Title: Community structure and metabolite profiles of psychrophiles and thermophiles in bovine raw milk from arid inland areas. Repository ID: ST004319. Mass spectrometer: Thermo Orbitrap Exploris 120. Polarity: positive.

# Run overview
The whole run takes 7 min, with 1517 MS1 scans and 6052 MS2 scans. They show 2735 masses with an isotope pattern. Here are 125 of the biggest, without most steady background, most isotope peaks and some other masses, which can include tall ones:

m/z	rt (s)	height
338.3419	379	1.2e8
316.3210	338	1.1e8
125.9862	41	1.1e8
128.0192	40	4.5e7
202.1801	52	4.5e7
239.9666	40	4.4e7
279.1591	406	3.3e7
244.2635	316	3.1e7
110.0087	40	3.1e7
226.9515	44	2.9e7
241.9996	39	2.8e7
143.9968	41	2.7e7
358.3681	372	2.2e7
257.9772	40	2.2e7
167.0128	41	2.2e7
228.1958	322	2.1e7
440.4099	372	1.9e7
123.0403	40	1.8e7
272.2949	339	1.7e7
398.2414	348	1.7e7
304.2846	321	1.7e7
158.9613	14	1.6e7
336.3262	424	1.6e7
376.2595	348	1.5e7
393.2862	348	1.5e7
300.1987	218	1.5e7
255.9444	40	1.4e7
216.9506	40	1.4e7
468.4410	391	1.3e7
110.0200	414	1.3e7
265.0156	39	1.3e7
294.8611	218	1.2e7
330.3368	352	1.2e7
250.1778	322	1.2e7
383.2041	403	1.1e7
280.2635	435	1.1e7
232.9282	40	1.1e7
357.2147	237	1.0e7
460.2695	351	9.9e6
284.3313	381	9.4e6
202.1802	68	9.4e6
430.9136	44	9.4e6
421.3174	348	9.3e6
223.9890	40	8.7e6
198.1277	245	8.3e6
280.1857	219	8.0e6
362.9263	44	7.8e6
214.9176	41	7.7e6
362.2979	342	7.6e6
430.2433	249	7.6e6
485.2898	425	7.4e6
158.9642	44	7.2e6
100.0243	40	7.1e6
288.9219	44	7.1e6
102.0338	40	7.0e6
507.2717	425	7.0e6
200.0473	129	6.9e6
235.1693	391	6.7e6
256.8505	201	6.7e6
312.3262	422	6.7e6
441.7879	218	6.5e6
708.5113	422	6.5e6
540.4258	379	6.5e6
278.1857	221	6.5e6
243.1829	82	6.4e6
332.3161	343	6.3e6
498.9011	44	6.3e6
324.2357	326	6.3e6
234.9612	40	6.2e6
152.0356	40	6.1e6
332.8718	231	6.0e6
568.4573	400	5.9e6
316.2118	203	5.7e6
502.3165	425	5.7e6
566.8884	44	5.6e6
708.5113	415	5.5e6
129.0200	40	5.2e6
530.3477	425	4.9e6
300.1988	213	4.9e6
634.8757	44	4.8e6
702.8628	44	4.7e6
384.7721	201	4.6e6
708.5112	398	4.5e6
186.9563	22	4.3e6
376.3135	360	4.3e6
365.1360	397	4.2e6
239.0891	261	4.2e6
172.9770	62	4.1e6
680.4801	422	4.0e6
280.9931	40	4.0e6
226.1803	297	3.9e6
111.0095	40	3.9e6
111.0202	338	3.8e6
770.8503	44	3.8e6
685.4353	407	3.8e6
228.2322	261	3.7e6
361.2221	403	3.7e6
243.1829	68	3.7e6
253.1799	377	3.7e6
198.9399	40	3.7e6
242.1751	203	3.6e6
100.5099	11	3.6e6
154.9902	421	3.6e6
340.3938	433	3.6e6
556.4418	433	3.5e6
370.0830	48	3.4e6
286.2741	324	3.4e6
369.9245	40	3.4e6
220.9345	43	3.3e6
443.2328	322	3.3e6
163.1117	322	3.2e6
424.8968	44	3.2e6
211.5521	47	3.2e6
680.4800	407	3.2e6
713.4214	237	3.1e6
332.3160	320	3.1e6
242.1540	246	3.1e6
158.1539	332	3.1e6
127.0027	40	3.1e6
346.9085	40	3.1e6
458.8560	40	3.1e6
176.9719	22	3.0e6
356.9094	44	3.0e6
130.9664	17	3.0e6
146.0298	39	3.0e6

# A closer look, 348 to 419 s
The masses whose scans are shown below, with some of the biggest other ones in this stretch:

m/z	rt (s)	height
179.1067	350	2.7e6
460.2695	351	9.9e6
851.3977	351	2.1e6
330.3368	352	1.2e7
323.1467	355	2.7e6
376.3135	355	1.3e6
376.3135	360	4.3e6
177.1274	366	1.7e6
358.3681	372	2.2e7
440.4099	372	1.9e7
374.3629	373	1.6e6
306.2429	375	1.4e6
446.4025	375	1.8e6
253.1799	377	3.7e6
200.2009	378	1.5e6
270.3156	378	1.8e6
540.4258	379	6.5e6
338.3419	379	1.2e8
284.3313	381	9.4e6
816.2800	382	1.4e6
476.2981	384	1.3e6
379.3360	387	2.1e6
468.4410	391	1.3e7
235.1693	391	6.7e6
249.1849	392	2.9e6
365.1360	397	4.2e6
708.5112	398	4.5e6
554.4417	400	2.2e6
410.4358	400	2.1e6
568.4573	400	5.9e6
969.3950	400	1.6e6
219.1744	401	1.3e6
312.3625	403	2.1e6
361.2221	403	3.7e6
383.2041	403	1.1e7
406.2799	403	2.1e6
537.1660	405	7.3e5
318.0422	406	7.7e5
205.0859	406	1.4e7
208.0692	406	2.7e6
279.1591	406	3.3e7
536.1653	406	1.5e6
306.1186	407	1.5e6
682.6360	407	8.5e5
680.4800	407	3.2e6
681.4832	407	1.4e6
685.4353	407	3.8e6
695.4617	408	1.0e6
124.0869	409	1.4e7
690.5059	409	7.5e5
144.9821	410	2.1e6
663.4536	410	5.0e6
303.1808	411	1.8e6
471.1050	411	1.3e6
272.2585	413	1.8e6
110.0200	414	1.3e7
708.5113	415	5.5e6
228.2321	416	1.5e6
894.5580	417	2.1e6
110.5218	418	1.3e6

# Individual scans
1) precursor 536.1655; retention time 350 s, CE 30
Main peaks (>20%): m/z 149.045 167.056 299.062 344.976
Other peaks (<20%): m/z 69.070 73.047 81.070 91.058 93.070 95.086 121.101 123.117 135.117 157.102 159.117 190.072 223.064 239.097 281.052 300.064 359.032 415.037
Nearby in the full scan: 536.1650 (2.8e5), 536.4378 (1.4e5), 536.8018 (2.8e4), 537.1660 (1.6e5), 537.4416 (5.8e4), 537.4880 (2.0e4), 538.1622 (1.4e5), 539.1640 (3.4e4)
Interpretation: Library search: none. No formula scored well. Low-mass fragments fit 157.102 C12H13+, 123.117 C9H15+, 121.101 C9H13+, 95.086 C7H11+, 93.070 C7H9+.

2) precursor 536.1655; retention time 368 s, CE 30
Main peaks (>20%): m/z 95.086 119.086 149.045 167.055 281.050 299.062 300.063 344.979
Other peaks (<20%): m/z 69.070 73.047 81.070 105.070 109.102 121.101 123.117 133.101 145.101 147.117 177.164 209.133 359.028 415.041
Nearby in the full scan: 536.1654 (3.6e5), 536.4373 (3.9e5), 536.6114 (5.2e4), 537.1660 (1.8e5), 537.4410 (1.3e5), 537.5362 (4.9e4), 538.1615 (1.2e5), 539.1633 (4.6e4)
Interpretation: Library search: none. No formula scored well. Low-mass fragments fit 149.045 C5H9O5+, 145.101 C11H13+, 133.101 C10H13+, 119.086 C9H11+, 95.086 C7H11+. The spectrum may be mixed.

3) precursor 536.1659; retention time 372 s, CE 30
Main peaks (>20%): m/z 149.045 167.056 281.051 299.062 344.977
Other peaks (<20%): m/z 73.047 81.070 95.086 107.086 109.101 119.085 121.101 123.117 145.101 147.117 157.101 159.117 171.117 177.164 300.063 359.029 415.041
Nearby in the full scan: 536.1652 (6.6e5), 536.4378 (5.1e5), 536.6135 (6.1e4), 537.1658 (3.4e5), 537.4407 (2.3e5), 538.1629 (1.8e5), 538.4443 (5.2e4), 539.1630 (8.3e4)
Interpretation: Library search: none. No formula scored well. Low-mass fragments fit 149.045 C5H9O5+, 145.101 C11H13+, 119.085 C9H11+, 109.101 C8H13+, 95.086 C7H11+.

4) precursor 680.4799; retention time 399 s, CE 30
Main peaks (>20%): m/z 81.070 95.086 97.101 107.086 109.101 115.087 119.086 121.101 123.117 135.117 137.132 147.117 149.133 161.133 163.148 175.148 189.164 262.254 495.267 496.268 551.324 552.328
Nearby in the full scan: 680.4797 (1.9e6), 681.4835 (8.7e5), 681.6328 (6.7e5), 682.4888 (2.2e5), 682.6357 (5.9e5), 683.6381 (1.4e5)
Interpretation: The ion is C42H67NO4P+. This ion alone may not settle the call. Estimated probability 0.93.

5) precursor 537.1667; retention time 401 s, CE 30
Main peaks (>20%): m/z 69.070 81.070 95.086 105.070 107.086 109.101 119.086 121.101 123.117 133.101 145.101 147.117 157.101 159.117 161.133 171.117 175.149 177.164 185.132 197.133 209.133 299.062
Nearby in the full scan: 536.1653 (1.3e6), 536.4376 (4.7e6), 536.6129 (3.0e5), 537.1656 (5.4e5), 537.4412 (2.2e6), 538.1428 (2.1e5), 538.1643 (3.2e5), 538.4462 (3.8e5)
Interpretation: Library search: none. No formula scored well. Low-mass fragments fit 171.117 C13H15+, 145.101 C11H13+, 121.101 C9H13+, 119.086 C9H11+, 95.086 C7H11+. The spectrum may be mixed.

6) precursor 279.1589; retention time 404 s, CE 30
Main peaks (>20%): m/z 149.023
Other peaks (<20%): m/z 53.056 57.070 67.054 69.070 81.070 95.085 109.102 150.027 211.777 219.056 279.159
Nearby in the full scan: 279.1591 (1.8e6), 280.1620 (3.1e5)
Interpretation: The ion is C16H23O4+. Estimated probability 1.00. Likely class: Benzene and substituted derivatives.

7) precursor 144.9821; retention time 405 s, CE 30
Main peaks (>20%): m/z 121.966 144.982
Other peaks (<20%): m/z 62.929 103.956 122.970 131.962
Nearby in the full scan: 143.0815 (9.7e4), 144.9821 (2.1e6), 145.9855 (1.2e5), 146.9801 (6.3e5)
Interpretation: Likely inorganic or metal-containing ion. Estimated probability 0.80.

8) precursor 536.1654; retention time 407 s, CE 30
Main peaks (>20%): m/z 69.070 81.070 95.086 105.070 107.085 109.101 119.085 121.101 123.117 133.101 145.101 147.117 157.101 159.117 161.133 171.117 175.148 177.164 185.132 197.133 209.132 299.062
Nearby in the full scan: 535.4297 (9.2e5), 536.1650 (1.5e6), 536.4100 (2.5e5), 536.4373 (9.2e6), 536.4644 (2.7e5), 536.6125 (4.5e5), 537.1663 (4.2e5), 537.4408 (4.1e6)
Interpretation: Likely siloxane background ion. A better scan would help confirm this. Estimated probability 0.93. The spectrum may be mixed.

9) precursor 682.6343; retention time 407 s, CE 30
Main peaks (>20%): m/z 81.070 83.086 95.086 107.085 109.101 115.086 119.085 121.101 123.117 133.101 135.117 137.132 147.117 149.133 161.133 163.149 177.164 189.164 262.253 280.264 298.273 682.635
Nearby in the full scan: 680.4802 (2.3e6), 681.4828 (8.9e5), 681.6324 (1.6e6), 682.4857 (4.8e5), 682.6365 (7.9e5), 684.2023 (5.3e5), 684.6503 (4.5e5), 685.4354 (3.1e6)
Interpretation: Formula only (level 4): ion C42H84NO5+; adduct uncertain.

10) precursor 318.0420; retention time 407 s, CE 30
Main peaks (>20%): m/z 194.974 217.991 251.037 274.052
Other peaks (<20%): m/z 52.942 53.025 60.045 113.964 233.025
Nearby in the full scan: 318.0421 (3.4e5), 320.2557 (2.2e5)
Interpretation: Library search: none. No formula scored well. Mass differences fit CO2 to 274.052. Low-mass fragments fit 60.045 C2H6NO+.

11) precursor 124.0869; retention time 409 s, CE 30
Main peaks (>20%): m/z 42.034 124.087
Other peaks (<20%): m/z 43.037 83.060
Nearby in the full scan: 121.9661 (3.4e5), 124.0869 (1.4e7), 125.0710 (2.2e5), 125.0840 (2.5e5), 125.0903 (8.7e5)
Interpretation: Likely formula C6H9N3 ([M+H]+, ion C6H10N3+). Estimated probability 0.92.
Chance of each structure for C6H9N3 [M+H]+: 2,4,6-trimethyl-1,3,5-triazine, Cc1nc(C)nc(C)n1: 0.43; 3,3'-Iminobispropanenitrile, N#CCCNCCC#N: 0.10; 2,5-dimethylpyrimidin-4-amine, Cc1ncc(C)c(N)n1: 0.03; something else: 0.44

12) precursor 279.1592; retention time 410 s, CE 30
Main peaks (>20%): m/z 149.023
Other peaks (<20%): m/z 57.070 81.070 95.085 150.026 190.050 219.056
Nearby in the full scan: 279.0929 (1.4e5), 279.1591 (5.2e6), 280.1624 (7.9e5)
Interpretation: The ion is C16H23O4+. Estimated probability 1.00. Likely class: Benzene and substituted derivatives.

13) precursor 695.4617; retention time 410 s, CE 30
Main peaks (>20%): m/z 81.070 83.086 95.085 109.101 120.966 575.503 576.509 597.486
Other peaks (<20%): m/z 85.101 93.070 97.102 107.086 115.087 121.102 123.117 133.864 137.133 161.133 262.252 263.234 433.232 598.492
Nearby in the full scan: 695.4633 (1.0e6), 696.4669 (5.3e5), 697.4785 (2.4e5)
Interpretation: The ion is C37H69NaO8P+. Estimated probability 0.97. Likely class: Glycerophospholipids.

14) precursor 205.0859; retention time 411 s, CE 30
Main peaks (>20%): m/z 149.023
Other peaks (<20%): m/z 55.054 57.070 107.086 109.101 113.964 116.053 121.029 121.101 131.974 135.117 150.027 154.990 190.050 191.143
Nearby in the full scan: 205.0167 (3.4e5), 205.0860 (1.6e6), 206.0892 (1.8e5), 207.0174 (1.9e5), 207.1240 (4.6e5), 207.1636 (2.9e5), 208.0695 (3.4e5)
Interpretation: Likely Monobutyl phthalate, CCCCOC(=O)c1ccccc1C(=O)O (C12H14O4, [M+H-H2O]+). Estimated probability 0.72. Likely class: Benzene and substituted derivatives.
Chance of each structure for C12H14O4 [M+H-H2O]+: Monobutyl phthalate, CCCCOC(=O)c1ccccc1C(=O)O: 0.72; something else: 0.28

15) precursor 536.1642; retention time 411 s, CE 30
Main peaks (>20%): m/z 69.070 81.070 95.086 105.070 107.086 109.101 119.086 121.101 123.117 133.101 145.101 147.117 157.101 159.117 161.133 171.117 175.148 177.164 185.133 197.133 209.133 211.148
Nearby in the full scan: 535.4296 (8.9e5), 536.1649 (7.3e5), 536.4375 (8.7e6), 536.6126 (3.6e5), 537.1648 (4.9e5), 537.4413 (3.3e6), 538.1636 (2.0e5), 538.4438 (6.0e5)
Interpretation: Likely siloxane background ion. A better scan would help confirm this. Estimated probability 0.93. The spectrum may be mixed.

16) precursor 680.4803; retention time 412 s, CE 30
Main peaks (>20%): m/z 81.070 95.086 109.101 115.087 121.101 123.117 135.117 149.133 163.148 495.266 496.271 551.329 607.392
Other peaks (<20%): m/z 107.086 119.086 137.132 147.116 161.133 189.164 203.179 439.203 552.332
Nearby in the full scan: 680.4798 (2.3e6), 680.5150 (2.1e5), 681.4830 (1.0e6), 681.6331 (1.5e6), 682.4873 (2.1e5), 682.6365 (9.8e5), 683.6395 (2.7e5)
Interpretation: The ion is C42H67NO4P+. This ion alone may not settle the call. Estimated probability 0.93.

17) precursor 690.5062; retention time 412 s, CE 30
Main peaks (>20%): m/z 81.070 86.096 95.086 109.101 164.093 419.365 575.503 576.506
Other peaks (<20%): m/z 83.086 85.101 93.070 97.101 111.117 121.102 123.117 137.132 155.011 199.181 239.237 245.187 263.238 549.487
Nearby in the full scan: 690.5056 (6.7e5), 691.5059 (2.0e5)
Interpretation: The ion is C37H73NO8P+. Estimated probability 0.98. Likely class: Glycerophospholipids.

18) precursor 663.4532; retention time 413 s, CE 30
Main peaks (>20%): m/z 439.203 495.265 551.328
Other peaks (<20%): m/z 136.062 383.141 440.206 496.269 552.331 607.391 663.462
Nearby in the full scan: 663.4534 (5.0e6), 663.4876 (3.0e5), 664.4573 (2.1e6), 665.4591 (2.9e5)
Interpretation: Likely Tris(2,4-di-tert-butylphenyl)phosphate, CC(C)(C)c1ccc(OP(=O)(Oc2ccc(C(C)(C)C)cc2C(C)(C)C)Oc2ccc(C(C)(C)C)cc2C(C)(C)C)c(C(C)(C)C)c1 (C42H63O4P, [M+H]+). Estimated probability 0.83. Likely class: Organic phosphoric acids and derivatives.
Chance of each structure for C42H63O4P [M+H]+: Tris(2,4-di-tert-butylphenyl)phosphate, CC(C)(C)c1ccc(OP(=O)(Oc2ccc(C(C)(C)C)cc2C(C)(C)C)Oc2ccc(C(C)(C)C)cc2C(C)(C)C)c(C(C)(C)C)c1: 0.83; something else: 0.17

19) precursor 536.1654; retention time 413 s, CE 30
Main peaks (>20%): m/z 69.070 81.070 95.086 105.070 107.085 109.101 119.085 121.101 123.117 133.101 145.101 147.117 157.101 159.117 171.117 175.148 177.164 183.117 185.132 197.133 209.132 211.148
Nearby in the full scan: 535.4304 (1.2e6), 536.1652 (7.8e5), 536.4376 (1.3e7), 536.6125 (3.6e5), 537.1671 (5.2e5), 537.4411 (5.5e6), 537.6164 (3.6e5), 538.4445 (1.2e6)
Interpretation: Likely siloxane background ion. A better scan would help confirm this. Estimated probability 0.93. The spectrum may be mixed.

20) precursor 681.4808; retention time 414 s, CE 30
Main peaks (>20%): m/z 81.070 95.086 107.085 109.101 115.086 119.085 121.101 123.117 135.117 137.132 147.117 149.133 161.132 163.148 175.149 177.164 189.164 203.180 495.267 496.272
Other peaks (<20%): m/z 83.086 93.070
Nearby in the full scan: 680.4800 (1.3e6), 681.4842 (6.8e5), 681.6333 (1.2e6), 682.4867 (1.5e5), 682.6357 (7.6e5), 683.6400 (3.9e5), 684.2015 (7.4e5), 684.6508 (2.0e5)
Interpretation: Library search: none. Candidate ion formulas, none certain: C34H70N2O9P+ 0.12. Low-mass fragments fit 149.133 C11H17+, 121.101 C9H13+, 109.101 C8H13+, 95.086 C7H11+, 81.070 C6H9+. The spectrum may be mixed.

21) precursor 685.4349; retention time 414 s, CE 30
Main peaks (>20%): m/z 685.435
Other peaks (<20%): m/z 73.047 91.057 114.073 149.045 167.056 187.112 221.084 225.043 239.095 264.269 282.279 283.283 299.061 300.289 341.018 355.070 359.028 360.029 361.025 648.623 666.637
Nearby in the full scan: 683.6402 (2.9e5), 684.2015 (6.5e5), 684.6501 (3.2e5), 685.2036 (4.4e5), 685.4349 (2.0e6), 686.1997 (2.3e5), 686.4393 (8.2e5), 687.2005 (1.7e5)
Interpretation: Likely siloxane background ion. Estimated probability 0.95.

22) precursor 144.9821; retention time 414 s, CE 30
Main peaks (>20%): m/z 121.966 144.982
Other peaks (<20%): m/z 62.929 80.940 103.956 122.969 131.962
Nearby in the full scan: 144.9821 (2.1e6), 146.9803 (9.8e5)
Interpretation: Likely inorganic or metal-containing ion. Estimated probability 0.80.

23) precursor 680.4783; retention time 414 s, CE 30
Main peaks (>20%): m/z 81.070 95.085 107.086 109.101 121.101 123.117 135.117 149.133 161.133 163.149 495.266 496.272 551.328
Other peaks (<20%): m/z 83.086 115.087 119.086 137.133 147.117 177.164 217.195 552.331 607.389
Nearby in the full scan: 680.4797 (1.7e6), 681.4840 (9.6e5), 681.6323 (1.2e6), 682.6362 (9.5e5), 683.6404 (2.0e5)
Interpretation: Best ion formula, uncertain: C42H67NO4P+. This ion alone may not settle the call. Estimated probability 0.64.

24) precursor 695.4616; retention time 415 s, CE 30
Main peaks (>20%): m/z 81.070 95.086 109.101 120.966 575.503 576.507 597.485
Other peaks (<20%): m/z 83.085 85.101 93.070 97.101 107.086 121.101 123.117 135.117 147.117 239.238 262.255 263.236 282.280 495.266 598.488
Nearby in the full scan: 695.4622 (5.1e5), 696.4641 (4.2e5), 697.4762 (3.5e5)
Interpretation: The ion is C37H69NaO8P+. Estimated probability 0.97.

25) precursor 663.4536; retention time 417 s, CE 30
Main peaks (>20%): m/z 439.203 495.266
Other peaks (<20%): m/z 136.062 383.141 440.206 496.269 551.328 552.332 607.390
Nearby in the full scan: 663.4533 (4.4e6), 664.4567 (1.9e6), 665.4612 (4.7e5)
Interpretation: Likely Tris(2,4-di-tert-butylphenyl)phosphate, CC(C)(C)c1ccc(OP(=O)(Oc2ccc(C(C)(C)C)cc2C(C)(C)C)Oc2ccc(C(C)(C)C)cc2C(C)(C)C)c(C(C)(C)C)c1 (C42H63O4P, [M+H]+). Estimated probability 0.83. Likely class: Organic phosphoric acids and derivatives.
Chance of each structure for C42H63O4P [M+H]+: Tris(2,4-di-tert-butylphenyl)phosphate, CC(C)(C)c1ccc(OP(=O)(Oc2ccc(C(C)(C)C)cc2C(C)(C)C)Oc2ccc(C(C)(C)C)cc2C(C)(C)C)c(C(C)(C)C)c1: 0.83; something else: 0.17

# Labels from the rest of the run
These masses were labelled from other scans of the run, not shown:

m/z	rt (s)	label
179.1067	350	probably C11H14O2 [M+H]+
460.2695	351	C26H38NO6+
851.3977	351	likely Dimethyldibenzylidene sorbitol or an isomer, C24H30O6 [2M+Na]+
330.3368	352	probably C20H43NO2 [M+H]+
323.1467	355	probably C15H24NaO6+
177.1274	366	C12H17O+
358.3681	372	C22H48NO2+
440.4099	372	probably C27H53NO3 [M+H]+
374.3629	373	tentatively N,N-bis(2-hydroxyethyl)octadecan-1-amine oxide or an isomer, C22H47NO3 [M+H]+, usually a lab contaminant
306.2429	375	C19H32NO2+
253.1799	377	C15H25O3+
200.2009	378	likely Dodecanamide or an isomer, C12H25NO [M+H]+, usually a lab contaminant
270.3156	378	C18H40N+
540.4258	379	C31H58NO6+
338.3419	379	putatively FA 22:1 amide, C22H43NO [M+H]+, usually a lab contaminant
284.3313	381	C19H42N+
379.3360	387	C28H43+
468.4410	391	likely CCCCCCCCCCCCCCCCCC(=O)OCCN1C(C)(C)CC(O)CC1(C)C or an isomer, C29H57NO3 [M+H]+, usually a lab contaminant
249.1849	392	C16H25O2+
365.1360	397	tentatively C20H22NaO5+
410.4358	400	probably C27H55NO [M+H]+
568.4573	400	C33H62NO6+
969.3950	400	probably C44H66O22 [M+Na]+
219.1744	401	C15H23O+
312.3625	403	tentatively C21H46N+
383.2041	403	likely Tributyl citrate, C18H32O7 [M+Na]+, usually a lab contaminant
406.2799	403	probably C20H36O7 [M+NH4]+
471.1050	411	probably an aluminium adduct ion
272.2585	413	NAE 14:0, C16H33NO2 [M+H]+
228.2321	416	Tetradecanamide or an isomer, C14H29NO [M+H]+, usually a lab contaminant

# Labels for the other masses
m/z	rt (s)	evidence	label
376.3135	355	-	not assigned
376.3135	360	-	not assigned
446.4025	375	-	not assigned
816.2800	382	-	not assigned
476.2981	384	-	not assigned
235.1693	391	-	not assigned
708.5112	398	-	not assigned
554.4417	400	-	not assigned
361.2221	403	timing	probably [M+H]+ of the molecule that gives 383.2041 (likely Tributyl citrate), usually a lab contaminant
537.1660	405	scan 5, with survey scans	probably an isotope peak of 536.1653
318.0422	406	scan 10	not assigned
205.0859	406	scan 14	likely Monobutyl phthalate, C12H14O4 [M+H-H2O]+, usually a lab contaminant
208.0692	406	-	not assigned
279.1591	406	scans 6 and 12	C16H23O4+
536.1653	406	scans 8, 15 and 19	probably a siloxane background ion
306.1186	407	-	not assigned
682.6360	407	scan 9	C42H84NO5+
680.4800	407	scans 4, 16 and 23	probably C42H67NO4P+
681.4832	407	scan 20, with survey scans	probably an isotope peak of 680.4800
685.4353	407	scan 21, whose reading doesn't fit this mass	not assigned
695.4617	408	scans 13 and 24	C37H69NaO8P+
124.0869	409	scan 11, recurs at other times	probably C6H9N3 [M+H]+ (perhaps background, or a peak's tail)
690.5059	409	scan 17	C37H73NO8P+
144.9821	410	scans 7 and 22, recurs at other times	probably an inorganic or metal-containing ion (perhaps background, or a peak's tail)
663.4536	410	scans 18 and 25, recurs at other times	likely Tris(2,4-di-tert-butylphenyl)phosphate, C42H63O4P [M+H]+, usually a lab contaminant (perhaps background, or a peak's tail)
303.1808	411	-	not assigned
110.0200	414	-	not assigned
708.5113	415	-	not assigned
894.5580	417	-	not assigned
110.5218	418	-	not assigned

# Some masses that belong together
- At 403 s, 2 masses probably come from one molecule, likely Tributyl citrate (C18H32O7), usually a lab contaminant: 383.2041 [M+Na]+ and 361.2221 [M+H]+.